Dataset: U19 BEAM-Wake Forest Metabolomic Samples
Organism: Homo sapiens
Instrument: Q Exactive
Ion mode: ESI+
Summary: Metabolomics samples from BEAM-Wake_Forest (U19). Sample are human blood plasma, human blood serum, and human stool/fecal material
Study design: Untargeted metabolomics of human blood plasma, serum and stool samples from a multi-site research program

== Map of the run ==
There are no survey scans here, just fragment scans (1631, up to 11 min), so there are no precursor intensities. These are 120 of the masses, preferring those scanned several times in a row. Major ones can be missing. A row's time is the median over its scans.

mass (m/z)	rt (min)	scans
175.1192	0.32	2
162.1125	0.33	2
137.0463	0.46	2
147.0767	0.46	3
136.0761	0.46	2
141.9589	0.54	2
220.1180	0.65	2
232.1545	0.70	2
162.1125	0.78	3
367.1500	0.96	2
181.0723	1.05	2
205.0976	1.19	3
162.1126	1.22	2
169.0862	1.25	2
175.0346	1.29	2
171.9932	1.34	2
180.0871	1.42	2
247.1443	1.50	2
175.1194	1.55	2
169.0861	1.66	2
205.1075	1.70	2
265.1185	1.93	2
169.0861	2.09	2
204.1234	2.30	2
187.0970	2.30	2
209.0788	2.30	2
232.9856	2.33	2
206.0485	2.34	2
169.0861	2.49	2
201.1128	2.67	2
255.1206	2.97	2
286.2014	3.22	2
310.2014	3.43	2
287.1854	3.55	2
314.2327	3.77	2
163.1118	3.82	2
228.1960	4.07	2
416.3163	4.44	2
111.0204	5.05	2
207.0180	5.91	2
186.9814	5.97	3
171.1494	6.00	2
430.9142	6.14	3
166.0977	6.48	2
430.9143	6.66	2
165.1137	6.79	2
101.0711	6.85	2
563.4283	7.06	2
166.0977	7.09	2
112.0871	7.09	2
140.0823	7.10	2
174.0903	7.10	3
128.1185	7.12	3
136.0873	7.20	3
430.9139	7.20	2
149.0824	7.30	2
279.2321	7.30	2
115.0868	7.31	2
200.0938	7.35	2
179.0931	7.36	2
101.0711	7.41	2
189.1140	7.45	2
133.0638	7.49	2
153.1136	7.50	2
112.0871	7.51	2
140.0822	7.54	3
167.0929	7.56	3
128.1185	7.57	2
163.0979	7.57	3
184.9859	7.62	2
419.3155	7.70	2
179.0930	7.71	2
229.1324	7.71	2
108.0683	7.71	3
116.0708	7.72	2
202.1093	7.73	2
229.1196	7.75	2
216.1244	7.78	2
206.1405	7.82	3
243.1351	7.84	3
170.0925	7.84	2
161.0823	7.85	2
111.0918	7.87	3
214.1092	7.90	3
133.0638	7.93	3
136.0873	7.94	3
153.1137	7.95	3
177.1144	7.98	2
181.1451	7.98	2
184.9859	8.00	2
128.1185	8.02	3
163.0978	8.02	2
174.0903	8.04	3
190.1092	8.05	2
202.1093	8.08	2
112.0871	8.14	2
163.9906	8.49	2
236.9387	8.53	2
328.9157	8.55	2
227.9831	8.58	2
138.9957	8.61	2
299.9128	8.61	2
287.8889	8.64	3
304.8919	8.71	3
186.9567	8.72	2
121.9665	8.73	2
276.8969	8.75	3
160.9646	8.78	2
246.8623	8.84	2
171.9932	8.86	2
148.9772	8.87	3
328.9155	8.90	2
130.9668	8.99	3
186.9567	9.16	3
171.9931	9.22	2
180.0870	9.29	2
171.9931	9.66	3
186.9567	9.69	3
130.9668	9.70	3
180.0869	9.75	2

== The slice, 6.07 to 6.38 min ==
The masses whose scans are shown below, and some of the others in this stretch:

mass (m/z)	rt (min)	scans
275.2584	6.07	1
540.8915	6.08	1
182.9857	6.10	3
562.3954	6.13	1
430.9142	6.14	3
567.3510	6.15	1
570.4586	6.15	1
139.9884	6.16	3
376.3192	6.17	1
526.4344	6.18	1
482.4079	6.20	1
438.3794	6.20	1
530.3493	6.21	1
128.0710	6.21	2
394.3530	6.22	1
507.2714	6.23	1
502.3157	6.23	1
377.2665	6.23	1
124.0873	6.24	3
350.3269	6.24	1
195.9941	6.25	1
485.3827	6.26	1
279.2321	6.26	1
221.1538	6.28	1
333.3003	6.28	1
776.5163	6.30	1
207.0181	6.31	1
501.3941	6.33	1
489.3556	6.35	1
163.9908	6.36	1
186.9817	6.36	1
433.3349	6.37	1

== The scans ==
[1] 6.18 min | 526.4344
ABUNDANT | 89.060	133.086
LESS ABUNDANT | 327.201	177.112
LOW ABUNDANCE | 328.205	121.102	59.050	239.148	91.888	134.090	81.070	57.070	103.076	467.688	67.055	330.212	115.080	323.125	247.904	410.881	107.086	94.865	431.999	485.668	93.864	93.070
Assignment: Fragments with one fitting formula: 133.086 C6H13O3+, 121.102 C9H13+, 89.060 C4H9O2+, 81.070 C6H9+, 59.050 C3H7O+. Formula: undetermined. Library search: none.

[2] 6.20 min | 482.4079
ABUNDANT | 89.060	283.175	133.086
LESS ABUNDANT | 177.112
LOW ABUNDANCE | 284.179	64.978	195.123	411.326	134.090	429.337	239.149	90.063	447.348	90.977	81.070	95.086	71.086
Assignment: Fragments with one fitting formula: 133.086 C6H13O3+, 89.060 C4H9O2+. Formula: undetermined. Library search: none.

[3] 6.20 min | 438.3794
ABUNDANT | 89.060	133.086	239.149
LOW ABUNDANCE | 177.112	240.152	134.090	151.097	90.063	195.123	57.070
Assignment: Ion C23H52NO6+, likely [M+NH4]+ of C23H48O6; structure open.
Annotated peaks: 151.097 C6H15O4+; 239.149 C10H23O6+
Ranked candidates for C23H48O6 [M+NH4]+: 2-[2-[2-[2-(2-tridecoxyethoxy)ethoxy]ethoxy]ethoxy]ethanol, CCCCCCCCCCCCCOCCOCCOCCOCCOCCO: 0.20; CCCCCCCCCCCC(C)OCCOCCOCCOCCOCCO (in silico): 0.11; other: 0.69

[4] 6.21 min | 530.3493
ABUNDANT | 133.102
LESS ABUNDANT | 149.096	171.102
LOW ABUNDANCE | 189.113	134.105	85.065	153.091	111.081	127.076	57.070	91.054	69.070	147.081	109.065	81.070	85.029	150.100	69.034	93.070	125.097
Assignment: Ion C31H48NO6+, likely [M+NH4]+ of C31H44O6; structure open. Likely class: Benzene and substituted derivatives.
Annotated peaks: 57.070 C4H9+; 85.065 C5H9O+; 91.054 C7H7+; 111.081 C7H11O+; 127.076 C7H11O2+; 133.102 C10H13+; 149.096 C10H13O+; 153.091 C9H13O2+; 171.102 C9H15O3+; 189.113 C9H17O4+

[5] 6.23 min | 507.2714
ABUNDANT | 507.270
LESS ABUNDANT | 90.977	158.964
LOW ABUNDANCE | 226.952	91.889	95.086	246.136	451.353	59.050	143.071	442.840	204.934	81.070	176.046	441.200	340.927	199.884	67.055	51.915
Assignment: Ion formula C29H40NaO6+; adduct and structure open. Another ion of the same compound would help confirm this.

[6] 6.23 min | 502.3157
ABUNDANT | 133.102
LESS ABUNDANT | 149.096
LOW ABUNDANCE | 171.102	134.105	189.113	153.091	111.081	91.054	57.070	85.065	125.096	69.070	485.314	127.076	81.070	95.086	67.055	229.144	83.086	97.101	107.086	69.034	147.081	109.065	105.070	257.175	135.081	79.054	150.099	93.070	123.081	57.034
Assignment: C29H40O6, [M+NH4]+: CCCc1ccc(C2OC(C(O)CO)C3OC(c4ccc(CCC)cc4)OC(CCC)C3O2)cc1 or an isomer (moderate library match). Belongs to Benzene and substituted derivatives.
Annotated peaks: 79.054 C6H7+; 85.065 C5H9O+; 91.054 C7H7+; 105.070 C8H9+; 109.065 C7H9O+; 133.102 C10H13+; 147.081 C10H11O+; 149.096 C10H13O+; 153.091 C9H13O2+; 171.102 C9H15O3+; 189.113 C9H17O4+

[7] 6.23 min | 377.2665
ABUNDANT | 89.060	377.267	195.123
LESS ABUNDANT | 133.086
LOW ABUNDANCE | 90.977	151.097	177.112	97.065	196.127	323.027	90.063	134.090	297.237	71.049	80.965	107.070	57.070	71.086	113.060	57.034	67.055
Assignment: Ion C21H38NaO4+, likely [M+Na]+ of C21H38O4; structure open. Another ion of the same compound would help confirm this.
Annotated peaks: 97.065 C6H9O+; 151.097 C6H15O4+; 377.267 C21H38NaO4+ precursor

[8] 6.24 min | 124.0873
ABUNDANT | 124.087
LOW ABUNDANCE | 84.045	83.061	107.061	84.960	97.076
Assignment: Ion formula C6H10N3+; adduct and structure open.

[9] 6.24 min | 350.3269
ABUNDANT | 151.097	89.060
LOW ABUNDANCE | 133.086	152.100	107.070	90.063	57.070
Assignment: Tentatively 2-[2-(2-tridecoxyethoxy)ethoxy]ethanol, CCCCCCCCCCCCCOCCOCCOCCO or a related isomer (C19H40O4, [M+NH4]+).
Annotated peaks: 107.070 C4H11O3+; 151.097 C6H15O4+

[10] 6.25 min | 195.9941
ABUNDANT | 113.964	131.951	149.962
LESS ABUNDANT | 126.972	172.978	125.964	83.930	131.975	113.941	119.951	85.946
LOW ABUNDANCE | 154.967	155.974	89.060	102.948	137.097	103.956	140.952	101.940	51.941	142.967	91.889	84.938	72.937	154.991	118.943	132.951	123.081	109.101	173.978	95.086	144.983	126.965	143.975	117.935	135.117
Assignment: Likely inorganic or metal-containing ion.

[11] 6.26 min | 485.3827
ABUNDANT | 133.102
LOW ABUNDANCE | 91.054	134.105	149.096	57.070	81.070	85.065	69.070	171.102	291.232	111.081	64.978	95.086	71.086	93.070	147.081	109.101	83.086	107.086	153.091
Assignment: Ion formula probably C28H53O6+. Another ion of the same compound would help confirm this.
Annotated peaks: 57.070 C4H9+; 81.070 C6H9+; 91.054 C7H7+; 133.102 C10H13+; 149.096 C10H13O+

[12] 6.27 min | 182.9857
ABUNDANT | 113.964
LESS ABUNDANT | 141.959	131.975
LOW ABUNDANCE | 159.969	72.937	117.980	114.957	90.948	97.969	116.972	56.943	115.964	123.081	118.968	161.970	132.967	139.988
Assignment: Likely inorganic or metal-containing ion.

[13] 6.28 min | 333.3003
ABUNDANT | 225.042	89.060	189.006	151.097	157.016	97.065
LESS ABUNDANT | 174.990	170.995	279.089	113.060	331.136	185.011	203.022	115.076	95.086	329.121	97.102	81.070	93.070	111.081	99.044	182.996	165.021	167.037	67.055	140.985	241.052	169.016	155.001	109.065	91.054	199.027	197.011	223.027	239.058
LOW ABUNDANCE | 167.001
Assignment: Ion formula probably C19H41O4+.

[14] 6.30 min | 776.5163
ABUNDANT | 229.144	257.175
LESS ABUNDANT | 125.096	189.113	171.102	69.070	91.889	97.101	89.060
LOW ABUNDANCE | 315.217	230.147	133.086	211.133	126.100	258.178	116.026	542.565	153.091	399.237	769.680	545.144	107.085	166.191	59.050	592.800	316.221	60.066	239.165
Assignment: Ion C40H74NO13+, likely [M+NH4]+ of C40H70O13; structure open.
Annotated peaks: 59.050 C3H7O+; 69.070 C5H9+; 89.060 C4H9O2+; 97.101 C7H13+; 107.085 C8H11+; 125.096 C8H13O+; 133.086 C6H13O3+; 153.091 C9H13O2+; 171.102 C9H15O3+; 189.113 C9H17O4+; 211.133 C12H19O3+; 229.144 C12H21O4+; 239.165 C14H23O3+; 257.175 C14H25O4+; 315.217 C17H31O5+; 399.237 C21H35O7+

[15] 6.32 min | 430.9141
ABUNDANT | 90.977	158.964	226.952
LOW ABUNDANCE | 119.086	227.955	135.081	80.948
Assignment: Likely salt cluster ion.

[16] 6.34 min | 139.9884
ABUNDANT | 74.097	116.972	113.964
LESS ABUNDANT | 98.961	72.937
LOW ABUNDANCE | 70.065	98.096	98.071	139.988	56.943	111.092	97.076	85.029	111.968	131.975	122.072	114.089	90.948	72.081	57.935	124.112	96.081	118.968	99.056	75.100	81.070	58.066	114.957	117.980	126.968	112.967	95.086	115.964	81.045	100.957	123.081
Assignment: Likely inorganic or metal-containing ion. A better scan would help confirm this.

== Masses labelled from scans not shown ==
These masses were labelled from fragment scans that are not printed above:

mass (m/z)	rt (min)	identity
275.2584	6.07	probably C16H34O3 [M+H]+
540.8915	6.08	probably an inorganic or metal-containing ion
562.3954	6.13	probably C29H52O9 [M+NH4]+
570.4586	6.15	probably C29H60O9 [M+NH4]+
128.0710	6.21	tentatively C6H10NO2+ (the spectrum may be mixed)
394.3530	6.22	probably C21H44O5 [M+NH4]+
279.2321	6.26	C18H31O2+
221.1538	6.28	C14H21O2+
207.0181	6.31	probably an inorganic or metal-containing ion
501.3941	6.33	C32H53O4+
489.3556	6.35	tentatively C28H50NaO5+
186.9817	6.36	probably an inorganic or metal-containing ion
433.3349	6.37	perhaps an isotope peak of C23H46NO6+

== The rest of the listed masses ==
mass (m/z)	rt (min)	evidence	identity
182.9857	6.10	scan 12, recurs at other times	probably an inorganic or metal-containing ion (perhaps background, or a peak's tail)
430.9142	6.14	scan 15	probably a salt cluster ion
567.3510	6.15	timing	probably [M+Na]+ of the molecule that gives 562.3954 (C29H52O9)
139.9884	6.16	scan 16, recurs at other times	probably an inorganic or metal-containing ion (perhaps background, or a peak's tail)
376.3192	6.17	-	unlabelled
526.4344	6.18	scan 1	unlabelled
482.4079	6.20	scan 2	unlabelled
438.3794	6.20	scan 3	probably C23H48O6 [M+NH4]+
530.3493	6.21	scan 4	probably C31H44O6 [M+NH4]+
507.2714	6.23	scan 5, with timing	probably [M+Na]+ of the molecule that gives 502.3157 (C29H40O6)
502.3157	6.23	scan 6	tentatively CCCc1ccc(C2OC(C(O)CO)C3OC(c4ccc(CCC)cc4)OC(CCC)C3O2)cc1 or an isomer, C29H40O6 [M+NH4]+
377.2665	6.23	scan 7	probably C21H38O4 [M+Na]+
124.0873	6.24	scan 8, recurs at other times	probably C6H10N3+ (perhaps background, or a peak's tail)
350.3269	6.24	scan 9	tentatively 2-[2-(2-tridecoxyethoxy)ethoxy]ethanol or an isomer, C19H40O4 [M+NH4]+, usually a lab contaminant
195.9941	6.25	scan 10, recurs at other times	probably an inorganic or metal-containing ion (perhaps background, or a peak's tail)
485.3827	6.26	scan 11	tentatively C28H53O6+
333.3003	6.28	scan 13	tentatively C19H41O4+
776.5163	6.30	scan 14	probably C40H70O13 [M+NH4]+
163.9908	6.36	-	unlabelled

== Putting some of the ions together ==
- At 6.13 min, 2 masses probably come from one molecule, C29H52O9: 562.3954 [M+NH4]+ and 567.3510 [M+Na]+.
- At 6.23 min, 2 masses probably come from one molecule, tentatively CCCc1ccc(C2OC(C(O)CO)C3OC(c4ccc(CCC)cc4)OC(CCC)C3O2)cc1 or an isomer (C29H40O6): 502.3157 [M+NH4]+ and 507.2714 [M+Na]+.